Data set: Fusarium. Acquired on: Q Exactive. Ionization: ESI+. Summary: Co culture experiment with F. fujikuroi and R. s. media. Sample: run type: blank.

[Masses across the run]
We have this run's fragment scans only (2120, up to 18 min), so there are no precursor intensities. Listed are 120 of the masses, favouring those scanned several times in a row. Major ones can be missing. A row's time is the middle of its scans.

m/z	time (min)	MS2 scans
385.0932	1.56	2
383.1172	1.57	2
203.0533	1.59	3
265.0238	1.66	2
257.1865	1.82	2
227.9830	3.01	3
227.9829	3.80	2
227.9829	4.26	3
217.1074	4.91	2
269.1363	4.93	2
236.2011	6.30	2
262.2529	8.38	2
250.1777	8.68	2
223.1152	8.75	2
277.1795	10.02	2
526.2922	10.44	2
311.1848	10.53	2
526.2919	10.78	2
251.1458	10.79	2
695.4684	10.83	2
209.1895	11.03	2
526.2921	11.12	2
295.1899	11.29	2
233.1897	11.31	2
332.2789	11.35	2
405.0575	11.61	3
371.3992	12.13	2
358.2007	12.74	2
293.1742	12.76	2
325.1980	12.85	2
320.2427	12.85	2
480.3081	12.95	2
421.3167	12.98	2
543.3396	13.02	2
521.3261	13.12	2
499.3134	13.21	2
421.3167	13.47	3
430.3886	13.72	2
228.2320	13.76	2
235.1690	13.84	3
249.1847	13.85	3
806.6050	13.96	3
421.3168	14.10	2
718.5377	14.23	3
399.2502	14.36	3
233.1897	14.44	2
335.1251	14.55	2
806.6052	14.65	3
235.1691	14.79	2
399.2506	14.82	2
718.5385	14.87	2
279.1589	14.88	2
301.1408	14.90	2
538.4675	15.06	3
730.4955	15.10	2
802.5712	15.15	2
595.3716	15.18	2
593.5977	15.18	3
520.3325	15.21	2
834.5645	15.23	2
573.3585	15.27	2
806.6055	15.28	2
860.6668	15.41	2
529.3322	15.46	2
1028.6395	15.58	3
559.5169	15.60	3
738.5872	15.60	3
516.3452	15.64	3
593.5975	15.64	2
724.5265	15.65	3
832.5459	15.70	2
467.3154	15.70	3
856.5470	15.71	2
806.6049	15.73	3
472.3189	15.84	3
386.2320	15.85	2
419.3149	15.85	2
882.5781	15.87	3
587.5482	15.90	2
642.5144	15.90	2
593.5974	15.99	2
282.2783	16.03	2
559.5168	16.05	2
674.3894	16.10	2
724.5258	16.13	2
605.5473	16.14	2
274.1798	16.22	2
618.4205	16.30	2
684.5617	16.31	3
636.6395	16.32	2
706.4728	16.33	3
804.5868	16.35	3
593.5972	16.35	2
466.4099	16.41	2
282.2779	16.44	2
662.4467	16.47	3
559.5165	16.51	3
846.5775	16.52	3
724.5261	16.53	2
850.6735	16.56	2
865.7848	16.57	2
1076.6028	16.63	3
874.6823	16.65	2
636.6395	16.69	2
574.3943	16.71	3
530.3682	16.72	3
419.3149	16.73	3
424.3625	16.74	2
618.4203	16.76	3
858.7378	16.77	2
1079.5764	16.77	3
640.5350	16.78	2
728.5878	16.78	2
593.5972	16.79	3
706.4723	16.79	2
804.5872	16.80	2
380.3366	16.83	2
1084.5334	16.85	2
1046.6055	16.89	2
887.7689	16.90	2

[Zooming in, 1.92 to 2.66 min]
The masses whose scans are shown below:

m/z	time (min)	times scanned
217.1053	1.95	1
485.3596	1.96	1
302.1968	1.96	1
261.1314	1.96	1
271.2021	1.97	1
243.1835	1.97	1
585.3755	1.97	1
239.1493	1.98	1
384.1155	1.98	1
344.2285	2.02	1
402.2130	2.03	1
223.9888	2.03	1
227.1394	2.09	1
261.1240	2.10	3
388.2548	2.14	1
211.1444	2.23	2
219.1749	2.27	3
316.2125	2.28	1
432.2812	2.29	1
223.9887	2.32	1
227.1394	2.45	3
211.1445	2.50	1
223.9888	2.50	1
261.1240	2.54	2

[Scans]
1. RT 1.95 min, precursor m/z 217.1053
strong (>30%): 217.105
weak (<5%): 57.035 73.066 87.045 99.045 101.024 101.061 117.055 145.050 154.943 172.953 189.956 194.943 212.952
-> Fragments with one fitting formula: 73.066 C4H9O+.

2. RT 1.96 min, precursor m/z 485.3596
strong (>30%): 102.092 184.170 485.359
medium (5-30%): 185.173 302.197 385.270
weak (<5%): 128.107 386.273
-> C26H49N2O6+; most likely C26H48N2O6 as [M+H]+. No structure assigned. Class: Piperidines.
Ranked candidates for C26H48N2O6 [M+H]+: CC1(C)CC(OC(=O)CCC(=O)OC2CC(C)(C)N(CCO)C(C)(C)C2)CC(C)(C)N1CCO: 0.49; CCON1C(C)(C)CC(OC(=O)CCC(=O)OC2CC(C)(C)N(OCC)C(C)(C)C2)CC1(C)C: 0.05; not listed: 0.46
Assigned peaks: 102.092: C5H12NO+; 128.107: C7H14NO+; 184.170: C11H22NO+; 302.197: C15H28NO5+; 385.270: C20H37N2O5+; 485.359: C26H49N2O6+ precursor

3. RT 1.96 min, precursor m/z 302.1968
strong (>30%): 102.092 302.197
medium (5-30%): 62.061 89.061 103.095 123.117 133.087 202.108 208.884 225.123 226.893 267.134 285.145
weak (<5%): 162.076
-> Tentatively CC1(C)CC(OC(=O)CCC(=O)O)CC(C)(C)N1CCO (C15H27NO5, [M+H]+).
Ranked candidates for C15H27NO5 [M+H]+: CC1(C)CC(OC(=O)CCC(=O)O)CC(C)(C)N1CCO: 0.61; CC1(C)CC(O)CC(C)(C)N1CCOC(=O)CCC(=O)O: 0.05; CCON1C(C)(C)CC(OC(=O)CCC(=O)O)CC1(C)C: 0.04; CC(O)N1C(C)(C)CC(OC(=O)CCC(=O)O)CC1(C)C: 0.03; not listed: 0.27
Assigned peaks: 62.061: C2H8NO+; 89.061: C4H9O2+; 102.092: C5H12NO+; 123.117: C9H15+; 133.087: C6H13O3+; 162.076: C6H12NO4+; 202.108: C9H16NO4+; 302.197: C15H28NO5+ precursor

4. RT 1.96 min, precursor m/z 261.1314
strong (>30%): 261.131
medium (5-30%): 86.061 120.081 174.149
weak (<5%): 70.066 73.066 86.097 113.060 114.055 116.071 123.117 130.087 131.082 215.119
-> Fragments with one fitting formula: 131.082 C5H11N2O2+, 130.087 C6H12NO2+, 123.117 C9H15+, 120.081 C8H10N+, 116.071 C5H10NO2+, 114.055 C5H8NO2+, 86.097 C5H12N+, 86.061 C4H8NO+, 73.066 C4H9O+, 70.066 C4H8N+.

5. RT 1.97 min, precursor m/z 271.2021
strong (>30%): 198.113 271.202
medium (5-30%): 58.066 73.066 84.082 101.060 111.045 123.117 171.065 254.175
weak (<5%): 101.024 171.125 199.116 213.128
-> C14H27N2O3+; most likely C14H26N2O3 as [M+H]+. No structure assigned.
Ranked candidates for C14H26N2O3 [M+H]+: COC(=O)CCC(=O)NC1CC(C)(C)NC(C)(C)C1: 0.19; CC1(C)CC(NC(=O)CCCC(=O)O)CC(C)(C)N1: 0.13; not listed: 0.68
Assigned peaks: 58.066: C3H8N+; 73.066: C4H9O+; 84.082: C5H10N+; 101.024: C4H5O3+; 101.060: C5H9O2+; 111.045: C6H7O2+; 123.117: C9H15+; 198.113: C10H16NO3+ (loss of C4H11N); 254.175: C14H24NO3+ (loss of NH3); 271.202: C14H27N2O3+ precursor

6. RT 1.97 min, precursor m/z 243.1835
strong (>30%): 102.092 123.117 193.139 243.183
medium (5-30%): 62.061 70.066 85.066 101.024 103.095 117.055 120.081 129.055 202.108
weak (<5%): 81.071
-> Fragments with one fitting formula: 123.117 C9H15+, 120.081 C8H10N+, 102.092 C5H12NO+, 70.066 C4H8N+.

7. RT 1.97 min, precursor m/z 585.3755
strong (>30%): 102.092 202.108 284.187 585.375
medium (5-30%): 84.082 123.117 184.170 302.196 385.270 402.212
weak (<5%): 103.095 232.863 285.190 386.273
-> Best ion formula, uncertain: C30H53N2O9+.
Ranked candidates for C30H52N2O9 [M+H]+: CC1(C)CC(OC(=O)CCC(=O)OC2CC(C)(C)N(CCOC(=O)CCC(=O)O)C(C)(C)C2)CC(C)(C)N1CCO (in silico): 0.10; not listed: 0.90
Assigned peaks: 84.082: C5H10N+; 102.092: C5H12NO+; 123.117: C9H15+; 184.170: C11H22NO+; 202.108: C9H16NO4+; 284.187: C15H26NO4+; 385.270: C20H37N2O5+; 402.212: C19H32NO8+; 585.375: C30H53N2O9+ precursor

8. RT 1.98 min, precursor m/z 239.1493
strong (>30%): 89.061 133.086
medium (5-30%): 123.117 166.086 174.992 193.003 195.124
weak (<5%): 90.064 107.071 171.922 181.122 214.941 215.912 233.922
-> Tentatively pentaethylene glycol, OCCOCCOCCOCCOCCO or a related isomer (C10H22O6, [M+H]+).
Ranked candidates for C10H22O6 [M+H]+: pentaethylene glycol, OCCOCCOCCOCCOCCO: 0.43; not listed: 0.57
Assigned peaks: 89.061: C4H9O2+; 123.117: C9H15+; 133.086: C6H13O3+; 195.124: C8H19O5+ (loss of C2H4O)

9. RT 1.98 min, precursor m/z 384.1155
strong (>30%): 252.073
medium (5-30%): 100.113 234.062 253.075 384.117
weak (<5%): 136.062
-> Level 2: S-N6-succinyladenosine | C14H17N5O8 | [M+H]+ | O=C(O)CC(Nc1ncnc2c1ncn2C1OC(CO)C(O)C1O)C(=O)O. (Nucleosides, nucleotides, and analogues > Purine nucleosides)

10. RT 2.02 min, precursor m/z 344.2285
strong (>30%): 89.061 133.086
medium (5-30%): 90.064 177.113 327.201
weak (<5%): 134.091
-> [M+NH4]+ of C14H30O8: heptaethylene glycol, OCCOCCOCCOCCOCCOCCOCCO, or an isomer much like it. Class: Organooxygen compounds.
Ranked candidates for C14H30O8 [M+NH4]+: heptaethylene glycol, OCCOCCOCCOCCOCCOCCOCCO: 0.48; not listed: 0.52
Assigned peaks: 89.061: C4H9O2+; 133.086: C6H13O3+; 177.113: C8H17O4+; 327.201: C14H31O8+ (loss of NH3)

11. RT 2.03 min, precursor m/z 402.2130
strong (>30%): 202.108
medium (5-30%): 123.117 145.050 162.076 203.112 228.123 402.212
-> C19H32NO8+; most likely C19H31NO8 as [M+H]+. No structure assigned. Class: Carboxylic acids and derivatives.
Ranked candidates for C19H31NO8 [M+H]+: CC1(C)CC(OC(=O)CCC(=O)O)CC(C)(C)N1CCOC(=O)CCC(=O)O (in silico): 0.22; not listed: 0.78
Assigned peaks: 123.117: C9H15+; 145.050: C6H9O4+; 162.076: C6H12NO4+; 202.108: C9H16NO4+; 228.123: C11H18NO4+; 402.212: C19H32NO8+ precursor

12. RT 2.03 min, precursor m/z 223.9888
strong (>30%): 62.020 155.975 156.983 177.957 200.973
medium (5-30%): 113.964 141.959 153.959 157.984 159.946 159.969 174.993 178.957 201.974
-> Likely inorganic or metal-containing ion.

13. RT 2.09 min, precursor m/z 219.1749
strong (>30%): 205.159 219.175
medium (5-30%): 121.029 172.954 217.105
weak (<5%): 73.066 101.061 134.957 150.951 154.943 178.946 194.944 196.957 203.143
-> Best ion formula, uncertain: C15H23O+.
Assigned peaks: 73.066: C4H9O+; 203.143: C14H19O+ (loss of CH4); 205.159: C14H21O+ (loss of CH2); 219.175: C15H23O+ precursor

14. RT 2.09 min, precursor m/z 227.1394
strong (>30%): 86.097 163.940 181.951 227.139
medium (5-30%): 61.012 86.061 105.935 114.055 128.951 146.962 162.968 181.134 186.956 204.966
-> C11H19N2O3+; most likely C11H18N2O3 as [M+H]+. No structure assigned.

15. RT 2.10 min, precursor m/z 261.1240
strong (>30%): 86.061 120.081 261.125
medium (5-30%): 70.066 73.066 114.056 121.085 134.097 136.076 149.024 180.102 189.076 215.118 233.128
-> Tentatively cyclo(Phe-4-Hyp), O=C1C(Cc2ccccc2)N=C(O)C2CC(O)CN12 or a related isomer (C14H16N2O3, [M+H]+). Class: Carboxylic acids and derivatives.
Ranked candidates for C14H16N2O3 [M+H]+: cyclo(Phe-4-Hyp), O=C1C(Cc2ccccc2)N=C(O)C2CC(O)CN12: 0.17; cyclo(-L-Phe-D-6-Hyp), O=C1C(Cc2ccccc2)N=C(O)C2(O)CCCN12: 0.07; not listed: 0.76
Assigned peaks: 70.066: C4H8N+; 73.066: C4H9O+; 86.061: C4H8NO+; 114.056: C5H8NO2+; 120.081: C8H10N+; 134.097: C9H12N+; 136.076: C8H10NO+; 149.024: C8H5O3+; 180.102: C10H14NO2+ (loss of C4H3NO); 215.118: C13H15N2O+ (loss of CH2O2); 233.128: C13H17N2O2+ (loss of CO); 261.125: C14H17N2O3+ precursor

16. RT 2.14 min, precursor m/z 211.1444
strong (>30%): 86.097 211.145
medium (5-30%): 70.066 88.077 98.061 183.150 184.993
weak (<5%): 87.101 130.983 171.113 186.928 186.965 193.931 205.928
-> C11H19N2O2+; most likely C11H18N2O2 as [M+H]+. No structure assigned. Class: Carboxylic acids and derivatives.
Ranked candidates for C11H18N2O2 [M+H]+: Cyclo(proline-leucine), CC(C)CC1NC(=O)C2CCCN2C1=O: 0.19; not listed: 0.81
Assigned peaks: 70.066: C4H8N+; 86.097: C5H12N+; 88.077: C4H10NO+; 98.061: C5H8NO+; 171.113: C8H15N2O2+ (loss of C3H4); 183.150: C10H19N2O+ (loss of CO); 211.145: C11H19N2O2+ precursor

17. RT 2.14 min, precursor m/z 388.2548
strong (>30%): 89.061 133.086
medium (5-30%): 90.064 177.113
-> [M+NH4]+ of C16H34O9: Octaethylene glycol, OCCOCCOCCOCCOCCOCCOCCOCCO, or an isomer much like it.
Ranked candidates for C16H34O9 [M+NH4]+: Octaethylene glycol, OCCOCCOCCOCCOCCOCCOCCOCCO: 0.46; not listed: 0.54
Assigned peaks: 89.061: C4H9O2+; 133.086: C6H13O3+; 177.113: C8H17O4+

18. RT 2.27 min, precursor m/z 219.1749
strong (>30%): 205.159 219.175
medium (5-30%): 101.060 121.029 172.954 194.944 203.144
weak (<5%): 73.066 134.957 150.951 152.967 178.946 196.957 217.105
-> Best ion formula, uncertain: C15H23O+.
Assigned peaks: 73.066: C4H9O+; 203.144: C14H19O+ (loss of CH4); 205.159: C14H21O+ (loss of CH2); 219.175: C15H23O+ precursor

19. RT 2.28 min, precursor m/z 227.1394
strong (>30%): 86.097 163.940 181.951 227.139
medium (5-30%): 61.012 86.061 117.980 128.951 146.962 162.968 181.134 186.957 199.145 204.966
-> C11H19N2O3+; most likely C11H18N2O3 as [M+H]+. No structure assigned. Some main peaks are unassigned, so the spectrum may be mixed.

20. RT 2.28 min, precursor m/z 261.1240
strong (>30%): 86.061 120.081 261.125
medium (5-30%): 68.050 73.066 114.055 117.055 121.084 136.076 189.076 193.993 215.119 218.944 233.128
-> Tentatively cyclo(Phe-4-Hyp), O=C1C(Cc2ccccc2)N=C(O)C2CC(O)CN12 or a related isomer (C14H16N2O3, [M+H]+). Class: Carboxylic acids and derivatives.
Ranked candidates for C14H16N2O3 [M+H]+: cyclo(Phe-4-Hyp), O=C1C(Cc2ccccc2)N=C(O)C2CC(O)CN12: 0.17; cyclo(-L-Phe-D-6-Hyp), O=C1C(Cc2ccccc2)N=C(O)C2(O)CCCN12: 0.07; not listed: 0.76
Assigned peaks: 68.050: C4H6N+; 73.066: C4H9O+; 86.061: C4H8NO+; 114.055: C5H8NO2+; 117.055: C5H9O3+; 120.081: C8H10N+; 136.076: C8H10NO+; 215.119: C13H15N2O+ (loss of CH2O2); 233.128: C13H17N2O2+ (loss of CO); 261.125: C14H17N2O3+ precursor

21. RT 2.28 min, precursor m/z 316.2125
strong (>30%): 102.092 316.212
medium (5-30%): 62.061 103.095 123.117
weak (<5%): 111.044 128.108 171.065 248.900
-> C16H30NO5+; most likely C16H29NO5 as [M+H]+. No structure assigned.
Ranked candidates for C16H29NO5 [M+H]+: COC(=O)CCC(=O)OCCN1C(C)(C)CC(O)CC1(C)C: 0.11; CC1(C)CC(OC(=O)CCCC(=O)O)CC(C)(C)N1CCO (in silico): 0.03; COC(=O)CCC(=O)OC1CC(C)(C)N(CCO)C(C)(C)C1 (in silico): 0.03; not listed: 0.83
Assigned peaks: 62.061: C2H8NO+; 102.092: C5H12NO+; 123.117: C9H15+; 316.212: C16H30NO5+ precursor

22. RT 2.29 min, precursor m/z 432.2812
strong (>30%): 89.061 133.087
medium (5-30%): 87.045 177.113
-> [M+NH4]+ of C18H38O10: Nonaethylene glycol, OCCOCCOCCOCCOCCOCCOCCOCCOCCO, or an isomer much like it.
Ranked candidates for C18H38O10 [M+NH4]+: Nonaethylene glycol, OCCOCCOCCOCCOCCOCCOCCOCCOCCO: 0.43; not listed: 0.57
Assigned peaks: 87.045: C4H7O2+; 89.061: C4H9O2+; 133.087: C6H13O3+; 177.113: C8H17O4+

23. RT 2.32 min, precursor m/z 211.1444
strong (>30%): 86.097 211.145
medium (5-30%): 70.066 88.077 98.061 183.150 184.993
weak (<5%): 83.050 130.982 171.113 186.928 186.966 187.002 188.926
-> C11H19N2O2+; most likely C11H18N2O2 as [M+H]+. No structure assigned.
Ranked candidates for C11H18N2O2 [M+H]+: Cyclo(proline-leucine), CC(C)CC1NC(=O)C2CCCN2C1=O: 0.19; not listed: 0.81
Assigned peaks: 70.066: C4H8N+; 83.050: C5H7O+; 86.097: C5H12N+; 88.077: C4H10NO+; 98.061: C5H8NO+; 171.113: C8H15N2O2+ (loss of C3H4); 183.150: C10H19N2O+ (loss of CO); 211.145: C11H19N2O2+ precursor

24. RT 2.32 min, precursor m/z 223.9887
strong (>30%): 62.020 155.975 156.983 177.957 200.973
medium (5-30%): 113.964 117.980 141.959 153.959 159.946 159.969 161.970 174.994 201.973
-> Likely inorganic or metal-containing ion.

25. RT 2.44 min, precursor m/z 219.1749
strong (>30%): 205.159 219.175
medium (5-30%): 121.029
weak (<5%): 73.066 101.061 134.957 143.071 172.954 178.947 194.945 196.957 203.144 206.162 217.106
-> Best ion formula, uncertain: C15H23O+.
Assigned peaks: 73.066: C4H9O+; 203.144: C14H19O+ (loss of CH4); 205.159: C14H21O+ (loss of CH2); 219.175: C15H23O+ precursor

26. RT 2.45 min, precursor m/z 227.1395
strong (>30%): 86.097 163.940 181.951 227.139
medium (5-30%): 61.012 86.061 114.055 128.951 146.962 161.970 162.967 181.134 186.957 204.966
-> C11H19N2O3+; most likely C11H18N2O3 as [M+H]+. No structure assigned. Some main peaks are unassigned, so the spectrum may be mixed.

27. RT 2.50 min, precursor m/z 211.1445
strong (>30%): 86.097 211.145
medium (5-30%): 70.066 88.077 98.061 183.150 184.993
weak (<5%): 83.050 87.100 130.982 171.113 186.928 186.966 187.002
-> C11H19N2O2+; most likely C11H18N2O2 as [M+H]+. No structure assigned.
Ranked candidates for C11H18N2O2 [M+H]+: Cyclo(proline-leucine), CC(C)CC1NC(=O)C2CCCN2C1=O: 0.19; not listed: 0.81
Assigned peaks: 70.066: C4H8N+; 83.050: C5H7O+; 86.097: C5H12N+; 88.077: C4H10NO+; 98.061: C5H8NO+; 171.113: C8H15N2O2+ (loss of C3H4); 183.150: C10H19N2O+ (loss of CO); 211.145: C11H19N2O2+ precursor

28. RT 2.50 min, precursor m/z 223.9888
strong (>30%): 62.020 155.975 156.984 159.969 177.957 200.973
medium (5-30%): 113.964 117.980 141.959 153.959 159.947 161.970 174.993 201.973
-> Likely inorganic or metal-containing ion.

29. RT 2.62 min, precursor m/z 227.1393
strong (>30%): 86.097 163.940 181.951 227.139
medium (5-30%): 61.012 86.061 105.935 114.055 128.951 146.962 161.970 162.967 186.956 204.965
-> Best ion formula, uncertain: C11H19N2O3+. This scan alone may not settle the call. Some main peaks are unassigned, so the spectrum may be mixed.

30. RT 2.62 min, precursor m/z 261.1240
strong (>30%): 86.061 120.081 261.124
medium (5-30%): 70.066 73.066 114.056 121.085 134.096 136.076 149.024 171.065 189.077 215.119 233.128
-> Tentatively cyclo(Phe-4-Hyp), O=C1C(Cc2ccccc2)N=C(O)C2CC(O)CN12 or a related isomer (C14H16N2O3, [M+H]+). Class: Carboxylic acids and derivatives.
Ranked candidates for C14H16N2O3 [M+H]+: cyclo(Phe-4-Hyp), O=C1C(Cc2ccccc2)N=C(O)C2CC(O)CN12: 0.17; cyclo(-L-Phe-D-6-Hyp), O=C1C(Cc2ccccc2)N=C(O)C2(O)CCCN12: 0.07; not listed: 0.76
Assigned peaks: 70.066: C4H8N+; 73.066: C4H9O+; 86.061: C4H8NO+; 114.056: C5H8NO2+; 120.081: C8H10N+; 134.096: C9H12N+; 136.076: C8H10NO+; 149.024: C8H5O3+; 215.119: C13H15N2O+ (loss of CH2O2); 261.124: C14H17N2O3+ precursor

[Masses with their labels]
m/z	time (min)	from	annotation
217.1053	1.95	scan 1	unlabelled
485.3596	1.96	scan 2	probably C26H48N2O6 [M+H]+
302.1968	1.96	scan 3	tentatively CC1(C)CC(OC(=O)CCC(=O)O)CC(C)(C)N1CCO, C15H27NO5 [M+H]+, usually a lab contaminant
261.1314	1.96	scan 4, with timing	probably [M+Na]+ of the molecule that gives 239.1493 (tentatively pentaethylene glycol or an isomer), usually a lab contaminant
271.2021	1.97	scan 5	probably C14H26N2O3 [M+H]+
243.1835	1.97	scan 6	unlabelled
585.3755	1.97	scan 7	tentatively C30H53N2O9+
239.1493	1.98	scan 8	tentatively pentaethylene glycol or an isomer, C10H22O6 [M+H]+, usually a lab contaminant
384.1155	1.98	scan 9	putatively S-N6-succinyladenosine, C14H17N5O8 [M+H]+
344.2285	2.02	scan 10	heptaethylene glycol or an isomer, C14H30O8 [M+NH4]+, usually a lab contaminant
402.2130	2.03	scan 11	probably C19H31NO8 [M+H]+
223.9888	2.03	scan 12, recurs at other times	probably an inorganic or metal-containing ion (perhaps background, or a peak's tail)
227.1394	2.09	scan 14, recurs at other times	probably C11H18N2O3 [M+H]+ (perhaps background, or a peak's tail)
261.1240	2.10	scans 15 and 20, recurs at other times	tentatively cyclo(Phe-4-Hyp) or an isomer, C14H16N2O3 [M+H]+ (perhaps background, or a peak's tail)
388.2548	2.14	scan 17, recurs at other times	Octaethylene glycol or an isomer, C16H34O9 [M+NH4]+, usually a lab contaminant (perhaps background, or a peak's tail)
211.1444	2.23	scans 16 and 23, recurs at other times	probably C11H18N2O2 [M+H]+ (perhaps background, or a peak's tail)
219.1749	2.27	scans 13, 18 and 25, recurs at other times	tentatively C15H23O+ (perhaps background, or a peak's tail)
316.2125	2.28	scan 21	probably C16H29NO5 [M+H]+
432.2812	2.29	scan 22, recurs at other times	Nonaethylene glycol or an isomer, C18H38O10 [M+NH4]+, usually a lab contaminant (perhaps background, or a peak's tail)
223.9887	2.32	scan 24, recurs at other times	probably an inorganic or metal-containing ion (perhaps background, or a peak's tail)
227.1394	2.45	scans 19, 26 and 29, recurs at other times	probably C11H18N2O3 [M+H]+ (the spectrum may be mixed) (perhaps background, or a peak's tail)
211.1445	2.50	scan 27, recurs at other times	probably C11H18N2O2 [M+H]+ (perhaps background, or a peak's tail)
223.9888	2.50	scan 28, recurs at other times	probably an inorganic or metal-containing ion (perhaps background, or a peak's tail)
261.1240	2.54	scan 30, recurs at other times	tentatively cyclo(Phe-4-Hyp) or an isomer, C14H16N2O3 [M+H]+ (perhaps background, or a peak's tail)

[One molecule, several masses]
- At 1.98 min, 2 masses probably come from one molecule, tentatively pentaethylene glycol or an isomer (C10H22O6), usually a lab contaminant: 239.1493 [M+H]+ and 261.1314 [M+Na]+.